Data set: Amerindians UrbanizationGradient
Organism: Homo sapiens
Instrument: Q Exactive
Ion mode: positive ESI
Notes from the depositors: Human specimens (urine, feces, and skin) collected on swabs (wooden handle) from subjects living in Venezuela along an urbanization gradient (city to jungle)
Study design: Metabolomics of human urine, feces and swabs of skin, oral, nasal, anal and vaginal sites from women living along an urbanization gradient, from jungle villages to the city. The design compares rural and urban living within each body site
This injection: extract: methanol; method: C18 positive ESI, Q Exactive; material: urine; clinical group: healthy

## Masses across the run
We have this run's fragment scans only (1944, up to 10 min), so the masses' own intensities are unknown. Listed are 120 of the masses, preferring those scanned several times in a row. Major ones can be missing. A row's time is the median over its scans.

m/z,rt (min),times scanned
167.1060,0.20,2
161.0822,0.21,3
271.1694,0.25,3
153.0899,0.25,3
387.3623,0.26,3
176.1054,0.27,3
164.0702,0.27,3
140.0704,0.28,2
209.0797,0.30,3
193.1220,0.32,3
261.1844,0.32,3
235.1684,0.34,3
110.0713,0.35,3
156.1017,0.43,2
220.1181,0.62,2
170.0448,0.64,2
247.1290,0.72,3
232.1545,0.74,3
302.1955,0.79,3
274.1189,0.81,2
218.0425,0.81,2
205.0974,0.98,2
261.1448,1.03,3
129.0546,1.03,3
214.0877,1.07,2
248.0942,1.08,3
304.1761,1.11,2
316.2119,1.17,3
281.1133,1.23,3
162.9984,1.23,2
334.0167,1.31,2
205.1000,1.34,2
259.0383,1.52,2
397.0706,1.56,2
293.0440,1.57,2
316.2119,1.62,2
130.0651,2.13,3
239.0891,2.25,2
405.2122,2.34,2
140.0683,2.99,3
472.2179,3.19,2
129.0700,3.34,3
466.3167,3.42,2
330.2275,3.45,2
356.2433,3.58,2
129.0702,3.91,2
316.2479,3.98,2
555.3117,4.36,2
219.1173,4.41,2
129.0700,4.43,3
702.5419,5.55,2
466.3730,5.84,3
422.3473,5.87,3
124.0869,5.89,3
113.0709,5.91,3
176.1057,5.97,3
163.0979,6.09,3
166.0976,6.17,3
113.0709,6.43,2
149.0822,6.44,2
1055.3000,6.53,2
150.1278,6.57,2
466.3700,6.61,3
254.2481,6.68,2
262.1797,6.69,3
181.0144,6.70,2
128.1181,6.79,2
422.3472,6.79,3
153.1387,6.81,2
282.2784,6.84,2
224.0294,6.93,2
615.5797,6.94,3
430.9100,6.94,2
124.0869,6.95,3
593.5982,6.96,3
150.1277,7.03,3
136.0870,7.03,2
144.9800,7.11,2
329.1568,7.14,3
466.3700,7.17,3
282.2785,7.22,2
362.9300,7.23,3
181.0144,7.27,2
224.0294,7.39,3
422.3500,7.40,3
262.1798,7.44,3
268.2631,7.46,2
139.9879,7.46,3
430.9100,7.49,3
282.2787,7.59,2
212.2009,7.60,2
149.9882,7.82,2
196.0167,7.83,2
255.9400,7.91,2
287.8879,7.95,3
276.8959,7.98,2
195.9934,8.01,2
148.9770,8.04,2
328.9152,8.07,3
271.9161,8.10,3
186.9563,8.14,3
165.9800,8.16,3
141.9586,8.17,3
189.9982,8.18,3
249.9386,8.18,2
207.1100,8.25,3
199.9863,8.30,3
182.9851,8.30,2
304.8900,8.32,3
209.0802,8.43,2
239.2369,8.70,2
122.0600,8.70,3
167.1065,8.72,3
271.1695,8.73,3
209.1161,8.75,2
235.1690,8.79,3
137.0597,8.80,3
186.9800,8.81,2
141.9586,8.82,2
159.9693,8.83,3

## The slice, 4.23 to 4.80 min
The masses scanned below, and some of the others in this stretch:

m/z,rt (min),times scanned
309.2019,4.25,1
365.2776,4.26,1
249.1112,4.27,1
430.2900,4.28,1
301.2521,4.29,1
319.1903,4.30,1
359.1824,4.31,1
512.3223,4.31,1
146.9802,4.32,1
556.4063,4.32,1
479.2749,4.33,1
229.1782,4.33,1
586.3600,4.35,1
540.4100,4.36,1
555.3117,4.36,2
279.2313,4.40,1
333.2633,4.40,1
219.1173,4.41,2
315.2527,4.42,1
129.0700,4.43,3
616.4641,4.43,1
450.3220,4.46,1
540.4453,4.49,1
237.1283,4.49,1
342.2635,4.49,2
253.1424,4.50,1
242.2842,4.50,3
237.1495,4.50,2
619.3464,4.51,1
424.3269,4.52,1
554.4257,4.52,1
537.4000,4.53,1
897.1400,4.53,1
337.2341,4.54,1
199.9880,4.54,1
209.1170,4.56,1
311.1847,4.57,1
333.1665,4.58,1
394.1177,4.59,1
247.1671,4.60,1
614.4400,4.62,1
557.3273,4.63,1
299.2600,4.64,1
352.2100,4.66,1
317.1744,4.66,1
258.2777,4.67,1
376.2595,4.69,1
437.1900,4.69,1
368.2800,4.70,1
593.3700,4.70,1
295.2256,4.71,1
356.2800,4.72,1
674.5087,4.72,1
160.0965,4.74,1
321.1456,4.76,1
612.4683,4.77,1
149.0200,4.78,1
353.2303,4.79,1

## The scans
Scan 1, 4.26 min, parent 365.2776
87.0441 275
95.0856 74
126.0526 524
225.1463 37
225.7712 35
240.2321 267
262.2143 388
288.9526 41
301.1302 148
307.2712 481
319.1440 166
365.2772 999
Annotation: [M+Na]+ of C19H38N2O3: Lauramidopropyl betaine, CCCCCCCCCCCC(=O)NCCC[N+](C)(C)CC(=O)[O-], or an isomer much like it. Class: Carboxylic acids and derivatives.
Peak formulas, by exact mass: 365.2772 precursor; 307.2712 C17H36N2NaO+; 262.2143 C15H29NNaO+; 240.2321 C15H30NO+; 225.1463 C11H22NaO3+; 126.0526 C4H9NNaO2+; 95.0856 C7H11+; 87.0441 C4H7O2+

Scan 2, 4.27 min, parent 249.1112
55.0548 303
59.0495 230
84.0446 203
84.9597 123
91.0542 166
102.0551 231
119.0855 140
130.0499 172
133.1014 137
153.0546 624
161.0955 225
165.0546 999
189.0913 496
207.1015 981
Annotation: Composition C14H17O4+; not identified further.
Peak formulas, by exact mass: 207.1015 C12H15O3+; 189.0913 C12H13O2+; 165.0546 C9H9O3+; 161.0955 C11H13O+; 153.0546 C8H9O3+; 133.1014 C10H13+; 119.0855 C9H11+; 91.0542 C7H7+; 59.0495 C3H7O+; 55.0548 C4H7+

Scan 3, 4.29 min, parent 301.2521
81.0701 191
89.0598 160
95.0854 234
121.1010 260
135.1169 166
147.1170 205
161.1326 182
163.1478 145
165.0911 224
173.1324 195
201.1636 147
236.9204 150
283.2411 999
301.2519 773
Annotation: Composition C21H33O+; not identified further. Class: Steroids and steroid derivatives.
Peak formulas, by exact mass: 301.2519 precursor; 283.2411 C21H31+; 201.1636 C15H21+; 173.1324 C13H17+; 163.1478 C12H19+; 161.1326 C12H17+; 147.1170 C11H15+; 135.1169 C10H15+; 121.1010 C9H13+; 95.0854 C7H11+; 81.0701 C6H9+

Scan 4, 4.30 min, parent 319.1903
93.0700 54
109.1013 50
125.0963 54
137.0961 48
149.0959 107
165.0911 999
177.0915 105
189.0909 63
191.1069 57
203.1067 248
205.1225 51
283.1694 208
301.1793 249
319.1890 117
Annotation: Composition C19H27O4+; not identified further.
Peak formulas, by exact mass: 319.1890 precursor; 301.1793 C19H25O3+; 283.1694 C19H23O2+; 205.1225 C13H17O2+; 203.1067 C13H15O2+; 191.1069 C12H15O2+; 189.0909 C12H13O2+; 177.0915 C11H13O2+; 165.0911 C10H13O2+; 149.0959 C10H13O+; 137.0961 C9H13O+; 125.0963 C8H13O+; 109.1013 C8H13+; 93.0700 C7H9+

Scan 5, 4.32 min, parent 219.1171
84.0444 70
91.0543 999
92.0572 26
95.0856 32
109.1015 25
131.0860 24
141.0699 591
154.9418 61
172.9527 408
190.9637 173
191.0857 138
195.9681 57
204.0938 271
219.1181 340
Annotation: Composition C17H15+; not identified further. This ion alone may not settle the call.
Peak formulas, by exact mass: 219.1181 precursor; 204.0938 C16H12+•; 191.0857 C15H11+; 141.0699 C11H9+; 91.0543 C7H7+

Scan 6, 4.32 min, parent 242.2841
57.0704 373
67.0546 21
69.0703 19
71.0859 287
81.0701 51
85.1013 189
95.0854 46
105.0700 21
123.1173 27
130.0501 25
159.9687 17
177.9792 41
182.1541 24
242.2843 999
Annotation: Composition C16H36N+; not identified further. Class: Organonitrogen compounds.
Peak formulas, by exact mass: 242.2843 precursor; 85.1013 C6H13+; 71.0859 C5H11+; 69.0703 C5H9+; 57.0704 C4H9+

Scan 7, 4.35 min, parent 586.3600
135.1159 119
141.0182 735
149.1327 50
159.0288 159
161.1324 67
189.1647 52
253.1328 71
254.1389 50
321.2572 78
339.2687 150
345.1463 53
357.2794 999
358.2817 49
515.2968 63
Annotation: Likely formula C30H48O10 ([M+NH4]+, ion C30H52NO10+). Class: Steroids and steroid derivatives.
Peak formulas, by exact mass: 357.2794 C24H37O2+; 321.2572 C24H33+; 254.1389 C13H20NO4+; 189.1647 C14H21+; 161.1324 C12H17+; 159.0288 C6H7O5+; 149.1327 C11H17+; 141.0182 C6H5O4+
Ranked candidates for C30H48O10 [M+NH4]+: hyodeoxycholate 6-O-(beta-glucuronate), CC(CCC(=O)O)C1CCC2C3CC(OC4OC(C(=O)O)C(O)C(O)C4O)C4CC(O)CCC4(C)C3CCC12C: 0.10; CC(CCC(=O)O)C1CCC2C3C(O)CC4CC(OC5OC(C(=O)O)C(O)C(O)C5O)CCC4(C)C3CCC12C: 0.10; chenodeoxycholoyl-24-O-(beta-glucuronate), CC(CCC(=O)OC1OC(C(=O)O)C(O)C(O)C1O)C1CCC2C3C(O)CC4CC(O)CCC4(C)C3CCC12C: 0.05; deoxycholic acid 3-glucuronide, CC(CCC(=O)O)C1CCC2C3CCC4CC(OC5OC(C(=O)O)C(O)C(O)C5O)CCC4(C)C3CC(O)C12C: 0.04; none of these: 0.71

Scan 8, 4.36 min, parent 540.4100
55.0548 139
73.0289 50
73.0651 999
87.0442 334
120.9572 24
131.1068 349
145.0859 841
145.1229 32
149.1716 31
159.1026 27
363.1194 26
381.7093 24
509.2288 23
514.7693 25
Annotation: Best ion formula, uncertain: C27H58NO9+. This ion alone may not settle the call.
Peak formulas, by exact mass: 145.0859 C7H13O3+; 131.1068 C7H15O2+; 87.0442 C4H7O2+; 73.0651 C4H9O+; 73.0289 C3H5O2+; 55.0548 C4H7+

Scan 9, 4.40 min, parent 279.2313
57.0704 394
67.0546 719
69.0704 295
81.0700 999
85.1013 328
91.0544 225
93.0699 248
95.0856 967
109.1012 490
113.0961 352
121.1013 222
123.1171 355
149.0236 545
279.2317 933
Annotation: Composition C18H31O2+; not identified further. Class: Fatty Acyls.
Peak formulas, by exact mass: 279.2317 precursor; 123.1171 C9H15+; 121.1013 C9H13+; 113.0961 C7H13O+; 109.1012 C8H13+; 95.0856 C7H11+; 93.0699 C7H9+; 91.0544 C7H7+; 85.1013 C6H13+; 81.0700 C6H9+; 69.0704 C5H9+; 67.0546 C5H7+; 57.0704 C4H9+

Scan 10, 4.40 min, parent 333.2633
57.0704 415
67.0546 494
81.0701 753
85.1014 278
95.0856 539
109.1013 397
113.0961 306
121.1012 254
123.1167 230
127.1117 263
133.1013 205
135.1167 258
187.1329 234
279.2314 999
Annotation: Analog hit: FA 18:1;O2 | [M+H]+ | delta +18.0106 | +H2O. Ion formula C18H37O5+. Suggests water added: a hydrated form, or a less dehydrated ion of the same compound. The link is tentative.
Peak formulas, by exact mass: 279.2314 C18H31O2+; 187.1329 C10H19O3+; 135.1167 C10H15+; 133.1013 C10H13+; 127.1117 C8H15O+; 123.1167 C9H15+; 121.1012 C9H13+; 113.0961 C7H13O+; 109.1013 C8H13+; 95.0856 C7H11+; 85.1014 C6H13+; 81.0701 C6H9+; 67.0546 C5H7+; 57.0704 C4H9+

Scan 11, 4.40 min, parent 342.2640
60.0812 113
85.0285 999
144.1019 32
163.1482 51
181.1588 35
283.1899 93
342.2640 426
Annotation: Fragments are those of a acylcarnitine. Mass fits CAR 12:1, C19H35NO4, as [M+H]+. The chain is known only by its carbons and double bonds.
Peak formulas, by exact mass: 342.2640 precursor; 283.1899 C16H27O4+; 163.1482 C12H19+; 85.0285 C4H5O2+; 60.0812 C3H10N+

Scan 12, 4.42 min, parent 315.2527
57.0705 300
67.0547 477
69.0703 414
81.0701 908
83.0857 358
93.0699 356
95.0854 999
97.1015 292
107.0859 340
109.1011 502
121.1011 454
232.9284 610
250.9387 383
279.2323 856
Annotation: Likely formula C18H34O4 ([M+H]+, ion C18H35O4+).
Peak formulas, by exact mass: 279.2323 C18H31O2+; 121.1011 C9H13+; 109.1011 C8H13+; 107.0859 C8H11+; 97.1015 C7H13+; 95.0854 C7H11+; 93.0699 C7H9+; 83.0857 C6H11+; 81.0701 C6H9+; 69.0703 C5H9+; 67.0547 C5H7+; 57.0705 C4H9+

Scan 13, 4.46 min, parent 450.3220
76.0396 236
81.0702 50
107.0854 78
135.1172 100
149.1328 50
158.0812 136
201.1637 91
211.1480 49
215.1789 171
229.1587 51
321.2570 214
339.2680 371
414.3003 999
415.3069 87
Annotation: [M+H]+ of Glycoursodeoxycholic acid (C26H43NO5); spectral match. CC(CCC(=O)NCC(=O)O)C1CCC2C3C(O)CC4CC(O)CCC4(C)C3CCC12C The spectrum does not separate it from glycodeoxycholic acid (CC(CCC(=O)NCC(=O)O)C1CCC2C3CCC4CC(O)CCC4(C)C3CC(O)C12C). Belongs to Lipids and lipid-like molecules > Steroids and steroid derivatives.
Peak formulas, by exact mass: 414.3003 C26H40NO3+; 339.2680 C24H35O+; 321.2570 C24H33+; 229.1587 C16H21O+; 215.1789 C16H23+; 211.1480 C16H19+; 201.1637 C15H21+; 158.0812 C7H12NO3+; 149.1328 C11H17+; 135.1172 C10H15+; 107.0854 C8H11+; 81.0702 C6H9+; 76.0396 C2H6NO2+

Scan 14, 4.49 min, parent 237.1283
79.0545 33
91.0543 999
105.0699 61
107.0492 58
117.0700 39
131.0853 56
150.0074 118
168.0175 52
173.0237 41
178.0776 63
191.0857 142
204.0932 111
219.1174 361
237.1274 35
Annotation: Composition C17H17O+; not identified further.
Peak formulas, by exact mass: 237.1274 precursor; 219.1174 C17H15+; 204.0932 C16H12+•; 191.0857 C15H11+; 131.0853 C10H11+; 107.0492 C7H7O+; 105.0699 C8H9+; 91.0543 C7H7+

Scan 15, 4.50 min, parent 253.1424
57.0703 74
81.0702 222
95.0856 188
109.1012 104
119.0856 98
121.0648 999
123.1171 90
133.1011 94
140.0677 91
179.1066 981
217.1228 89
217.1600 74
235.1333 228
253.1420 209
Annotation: Likely formula C14H20O4 ([M+H]+, ion C14H21O4+). This scan alone may not settle the call.
Peak formulas, by exact mass: 253.1420 precursor; 235.1333 C14H19O3+; 217.1228 C14H17O2+; 179.1066 C11H15O2+; 133.1011 C10H13+; 123.1171 C9H15+; 121.0648 C8H9O+; 119.0856 C9H11+; 109.1012 C8H13+; 95.0856 C7H11+; 81.0702 C6H9+; 57.0703 C4H9+
Ranked candidates for C14H20O4 [M+H]+: COC(=O)CCc1oc(CCCC(C)=O)cc1C (in silico): 0.10; none of these: 0.90

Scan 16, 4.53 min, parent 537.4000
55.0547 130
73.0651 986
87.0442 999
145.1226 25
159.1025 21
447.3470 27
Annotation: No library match. Ranked ion formulas (unconfirmed): C28H57O9+, score 0.86. If right, neutral C28H56O9, [M+H]+. Assuming C28H57O9+: fragments: 87.0442 C4H7O2+, 73.0651 C4H9O+, 55.0547 C4H7+.

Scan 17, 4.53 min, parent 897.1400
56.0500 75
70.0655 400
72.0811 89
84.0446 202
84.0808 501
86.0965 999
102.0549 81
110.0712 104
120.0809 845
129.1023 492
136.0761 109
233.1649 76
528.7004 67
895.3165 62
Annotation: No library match. Formula: undetermined. By mass alone: 136.0761 C8H10NO+, 120.0809 C8H10N+, 110.0712 C5H8N3+, 102.0549 C4H8NO2+, 86.0965 C5H12N+, 84.0808 C5H10N+, 84.0446 C4H6NO+, 72.0811 C4H10N+, 70.0655 C4H8N+, 56.0500 C3H6N+.

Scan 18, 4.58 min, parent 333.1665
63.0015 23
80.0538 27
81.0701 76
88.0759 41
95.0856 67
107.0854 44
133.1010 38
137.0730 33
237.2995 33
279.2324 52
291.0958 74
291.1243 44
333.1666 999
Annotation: Best ion formula, uncertain: C17H26NaO5+. This scan alone may not settle the call.

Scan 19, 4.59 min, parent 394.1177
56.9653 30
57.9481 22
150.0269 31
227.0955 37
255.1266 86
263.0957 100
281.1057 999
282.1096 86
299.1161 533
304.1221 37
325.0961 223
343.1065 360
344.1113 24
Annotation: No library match. Ranked ion formulas (unconfirmed): C15H24NO9S+, score 0.14.

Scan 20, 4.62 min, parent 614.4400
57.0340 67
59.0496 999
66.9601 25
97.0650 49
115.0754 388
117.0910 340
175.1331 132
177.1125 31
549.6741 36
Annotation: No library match. Ranked ion formulas (unconfirmed): C30H65NO9P+, score 0.39; C37H60NO6+, score 0.30. By mass alone: 59.0496 C3H7O+, 57.0340 C3H5O+.

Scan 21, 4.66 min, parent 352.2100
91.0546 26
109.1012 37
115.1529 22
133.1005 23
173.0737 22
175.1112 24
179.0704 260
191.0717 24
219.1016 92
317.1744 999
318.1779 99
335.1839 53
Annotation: Likely formula C19H26O5 ([M+NH4]+, ion C19H30NO5+).
Peak formulas, by exact mass: 335.1839 C19H27O5+; 317.1744 C19H25O4+; 219.1016 C13H15O3+; 179.0704 C10H11O3+

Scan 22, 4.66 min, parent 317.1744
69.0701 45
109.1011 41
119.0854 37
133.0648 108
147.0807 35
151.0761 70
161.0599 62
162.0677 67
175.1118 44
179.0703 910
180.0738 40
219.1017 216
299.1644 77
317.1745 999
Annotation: Composition C19H25O4+; not identified further.
Peak formulas, by exact mass: 317.1745 precursor; 299.1644 C19H23O3+; 219.1017 C13H15O3+; 179.0703 C10H11O3+; 175.1118 C12H15O+; 161.0599 C10H9O2+; 151.0761 C9H11O2+; 133.0648 C9H9O+; 119.0854 C9H11+; 109.1011 C8H13+; 69.0701 C5H9+

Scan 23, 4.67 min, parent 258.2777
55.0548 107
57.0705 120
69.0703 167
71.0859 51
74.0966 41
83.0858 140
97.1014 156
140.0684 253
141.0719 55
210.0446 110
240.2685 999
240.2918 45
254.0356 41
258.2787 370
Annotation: Likely formula C16H35NO ([M+H]+, ion C16H36NO+).
Peak formulas, by exact mass: 258.2787 precursor; 240.2685 C16H34N+; 97.1014 C7H13+; 83.0858 C6H11+; 74.0966 C4H12N+; 71.0859 C5H11+; 69.0703 C5H9+; 57.0705 C4H9+; 55.0548 C4H7+
Ranked candidates for C16H35NO [M+H]+: 1-aminohexadecan-2-ol, CCCCCCCCCCCCCCC(O)CN: 0.13; CCCCCCCCCCCCC(O)CCCN (in silico): 0.03; none of these: 0.84

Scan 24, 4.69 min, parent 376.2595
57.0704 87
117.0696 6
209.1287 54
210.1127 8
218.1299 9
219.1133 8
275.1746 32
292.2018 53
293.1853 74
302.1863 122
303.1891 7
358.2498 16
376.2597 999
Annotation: Composition C21H34N3O3+; not identified further. Class: Benzene and substituted derivatives.
Peak formulas, by exact mass: 376.2597 precursor; 358.2498 C21H32N3O2+; 302.1863 C17H24N3O2+; 293.1853 C16H25N2O3+; 292.2018 C16H26N3O2+; 275.1746 C16H23N2O2+; 219.1133 C12H15N2O2+; 210.1127 C11H16NO3+; 209.1287 C11H17N2O2+; 117.0696 C9H9+; 57.0704 C4H9+

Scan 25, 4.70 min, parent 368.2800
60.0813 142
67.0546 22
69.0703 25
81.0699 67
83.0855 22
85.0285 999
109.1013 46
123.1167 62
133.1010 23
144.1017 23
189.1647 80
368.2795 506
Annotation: Composition C21H38NO4+; not identified further. Class: Fatty Acyls.
Peak formulas, by exact mass: 368.2795 precursor; 189.1647 C14H21+; 123.1167 C9H15+; 109.1013 C8H13+; 85.0285 C4H5O2+; 81.0699 C6H9+; 60.0813 C3H10N+

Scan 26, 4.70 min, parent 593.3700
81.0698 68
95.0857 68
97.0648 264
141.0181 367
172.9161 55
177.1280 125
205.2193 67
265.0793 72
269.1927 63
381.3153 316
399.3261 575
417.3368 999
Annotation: Likely formula C33H52O9 ([M+H]+, ion C33H53O9+). Class: Steroids and steroid derivatives.
Peak formulas, by exact mass: 417.3368 C27H45O3+; 399.3261 C27H43O2+; 381.3153 C27H41O+; 177.1280 C12H17O+; 141.0181 C6H5O4+; 97.0648 C6H9O+; 95.0857 C7H11+; 81.0698 C6H9+

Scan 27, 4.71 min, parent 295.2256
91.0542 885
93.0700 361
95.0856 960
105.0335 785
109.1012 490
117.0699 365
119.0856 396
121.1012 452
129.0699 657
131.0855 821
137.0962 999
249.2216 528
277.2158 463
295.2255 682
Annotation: Composition C18H31O3+; not identified further.
Peak formulas, by exact mass: 295.2255 precursor; 277.2158 C18H29O2+; 249.2216 C17H29O+; 137.0962 C9H13O+; 131.0855 C10H11+; 129.0699 C10H9+; 121.1012 C9H13+; 119.0856 C9H11+; 117.0699 C9H9+; 109.1012 C8H13+; 105.0335 C7H5O+; 95.0856 C7H11+; 93.0700 C7H9+; 91.0542 C7H7+

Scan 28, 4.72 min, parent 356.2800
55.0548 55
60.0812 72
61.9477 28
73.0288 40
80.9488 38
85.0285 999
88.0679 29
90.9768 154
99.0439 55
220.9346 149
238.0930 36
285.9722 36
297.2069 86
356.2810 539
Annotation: acylcarnitine; CAR 13:1; C20H37NO4; [M+H]+. The chain is known only by its carbons and double bonds.
Peak formulas, by exact mass: 356.2810 precursor; 297.2069 C17H29O4+; 99.0439 C5H7O2+; 85.0285 C4H5O2+; 73.0288 C3H5O2+; 60.0812 C3H10N+; 55.0548 C4H7+

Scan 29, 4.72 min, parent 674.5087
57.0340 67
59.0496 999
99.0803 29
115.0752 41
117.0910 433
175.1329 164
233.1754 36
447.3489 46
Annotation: C33H68O12, seen as [M+NH4]+; assigned to PPG (11), CC(O)COC(C)COC(C)COC(C)COC(C)COC(C)COC(C)COC(C)COC(C)COC(C)COC(C)CO. Class: Organooxygen compounds.
Peak formulas, by exact mass: 175.1329 C9H19O3+; 117.0910 C6H13O2+; 115.0752 C6H11O2+; 59.0496 C3H7O+; 57.0340 C3H5O+
Ranked candidates for C33H68O12 [M+NH4]+: PPG (11), CC(O)COC(C)COC(C)COC(C)COC(C)COC(C)COC(C)COC(C)COC(C)COC(C)COC(C)CO: 0.94; none of these: 0.06

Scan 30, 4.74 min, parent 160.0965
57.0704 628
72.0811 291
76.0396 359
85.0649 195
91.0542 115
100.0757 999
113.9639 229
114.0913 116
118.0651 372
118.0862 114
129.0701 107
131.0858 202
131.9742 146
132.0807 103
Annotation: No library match. Formula: undetermined. Neutral losses: C2H2O to 118.0862, CH2O2 to 114.0913, C2H4O2 to 100.0757, C2H5NO2 to 85.0649. By mass alone: 118.0862 C5H12NO2+, 85.0649 C5H9O+, 76.0396 C2H6NO2+, 72.0811 C4H10N+, 57.0704 C4H9+.

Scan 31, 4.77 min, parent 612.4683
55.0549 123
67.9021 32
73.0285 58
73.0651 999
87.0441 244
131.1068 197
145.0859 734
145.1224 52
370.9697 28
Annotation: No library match. Ranked ion formulas (unconfirmed): C31H66NO10+, score 0.49. By mass alone: 131.1068 C7H15O2+, 87.0441 C4H7O2+, 73.0651 C4H9O+, 73.0285 C3H5O2+, 55.0549 C4H7+.

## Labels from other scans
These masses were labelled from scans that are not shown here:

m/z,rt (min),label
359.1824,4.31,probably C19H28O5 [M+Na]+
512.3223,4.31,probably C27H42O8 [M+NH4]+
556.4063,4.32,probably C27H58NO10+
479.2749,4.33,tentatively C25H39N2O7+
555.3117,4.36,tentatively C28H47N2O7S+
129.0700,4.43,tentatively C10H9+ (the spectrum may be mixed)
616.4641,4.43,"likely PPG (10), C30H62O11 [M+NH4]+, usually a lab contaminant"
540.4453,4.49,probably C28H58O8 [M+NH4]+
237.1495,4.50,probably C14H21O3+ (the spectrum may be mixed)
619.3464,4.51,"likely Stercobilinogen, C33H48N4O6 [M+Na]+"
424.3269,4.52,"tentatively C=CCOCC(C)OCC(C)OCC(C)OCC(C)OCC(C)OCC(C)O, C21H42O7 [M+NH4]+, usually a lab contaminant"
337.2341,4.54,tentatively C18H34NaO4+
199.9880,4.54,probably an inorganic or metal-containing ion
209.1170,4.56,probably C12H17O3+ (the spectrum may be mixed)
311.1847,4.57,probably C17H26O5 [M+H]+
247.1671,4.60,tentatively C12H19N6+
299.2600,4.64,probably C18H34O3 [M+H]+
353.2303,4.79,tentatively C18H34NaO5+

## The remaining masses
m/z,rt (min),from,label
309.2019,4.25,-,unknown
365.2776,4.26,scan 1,"Lauramidopropyl betaine or an isomer, C19H38N2O3 [M+Na]+, usually a lab contaminant"
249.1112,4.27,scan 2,C14H17O4+
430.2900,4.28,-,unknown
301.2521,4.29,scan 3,C21H33O+
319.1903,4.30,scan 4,C19H27O4+
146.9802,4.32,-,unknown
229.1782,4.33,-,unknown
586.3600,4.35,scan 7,probably C30H48O10 [M+NH4]+
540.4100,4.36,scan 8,tentatively C27H58NO9+
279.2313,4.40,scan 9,C18H31O2+
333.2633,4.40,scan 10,C18H37O5+
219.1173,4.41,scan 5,probably C17H15+
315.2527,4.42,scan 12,probably C18H34O4 [M+H]+
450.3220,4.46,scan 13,"putatively Glycoursodeoxycholic acid or an isomer, C26H43NO5 [M+H]+"
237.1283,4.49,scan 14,C17H17O+
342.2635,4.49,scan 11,"CAR 12:1, C19H35NO4 [M+H]+"
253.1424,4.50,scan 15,probably C14H20O4 [M+H]+
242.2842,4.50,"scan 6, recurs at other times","C16H36N+ (perhaps background, or a peak's tail)"
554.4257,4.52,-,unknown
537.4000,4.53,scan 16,unknown
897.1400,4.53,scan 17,unknown
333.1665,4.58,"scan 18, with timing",probably [M+Na]+ of the molecule that gives 311.1847 (C17H26O5)
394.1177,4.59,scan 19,unknown
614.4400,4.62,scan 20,unknown
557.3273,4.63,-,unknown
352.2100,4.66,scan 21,probably C19H26O5 [M+NH4]+
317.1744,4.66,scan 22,C19H25O4+
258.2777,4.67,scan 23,probably C16H35NO [M+H]+
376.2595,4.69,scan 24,C21H34N3O3+
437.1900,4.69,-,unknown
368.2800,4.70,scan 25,C21H38NO4+
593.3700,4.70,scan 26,probably C33H52O9 [M+H]+
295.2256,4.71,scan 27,C18H31O3+
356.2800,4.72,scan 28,"CAR 13:1, C20H37NO4 [M+H]+"
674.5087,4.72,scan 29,"PPG (11), C33H68O12 [M+NH4]+, usually a lab contaminant"
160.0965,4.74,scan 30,unknown
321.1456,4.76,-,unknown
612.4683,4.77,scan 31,unknown
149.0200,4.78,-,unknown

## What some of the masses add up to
- At 4.57 min, 2 masses probably come from one molecule, C17H26O5: 311.1847 [M+H]+ and 333.1665 [M+Na]+.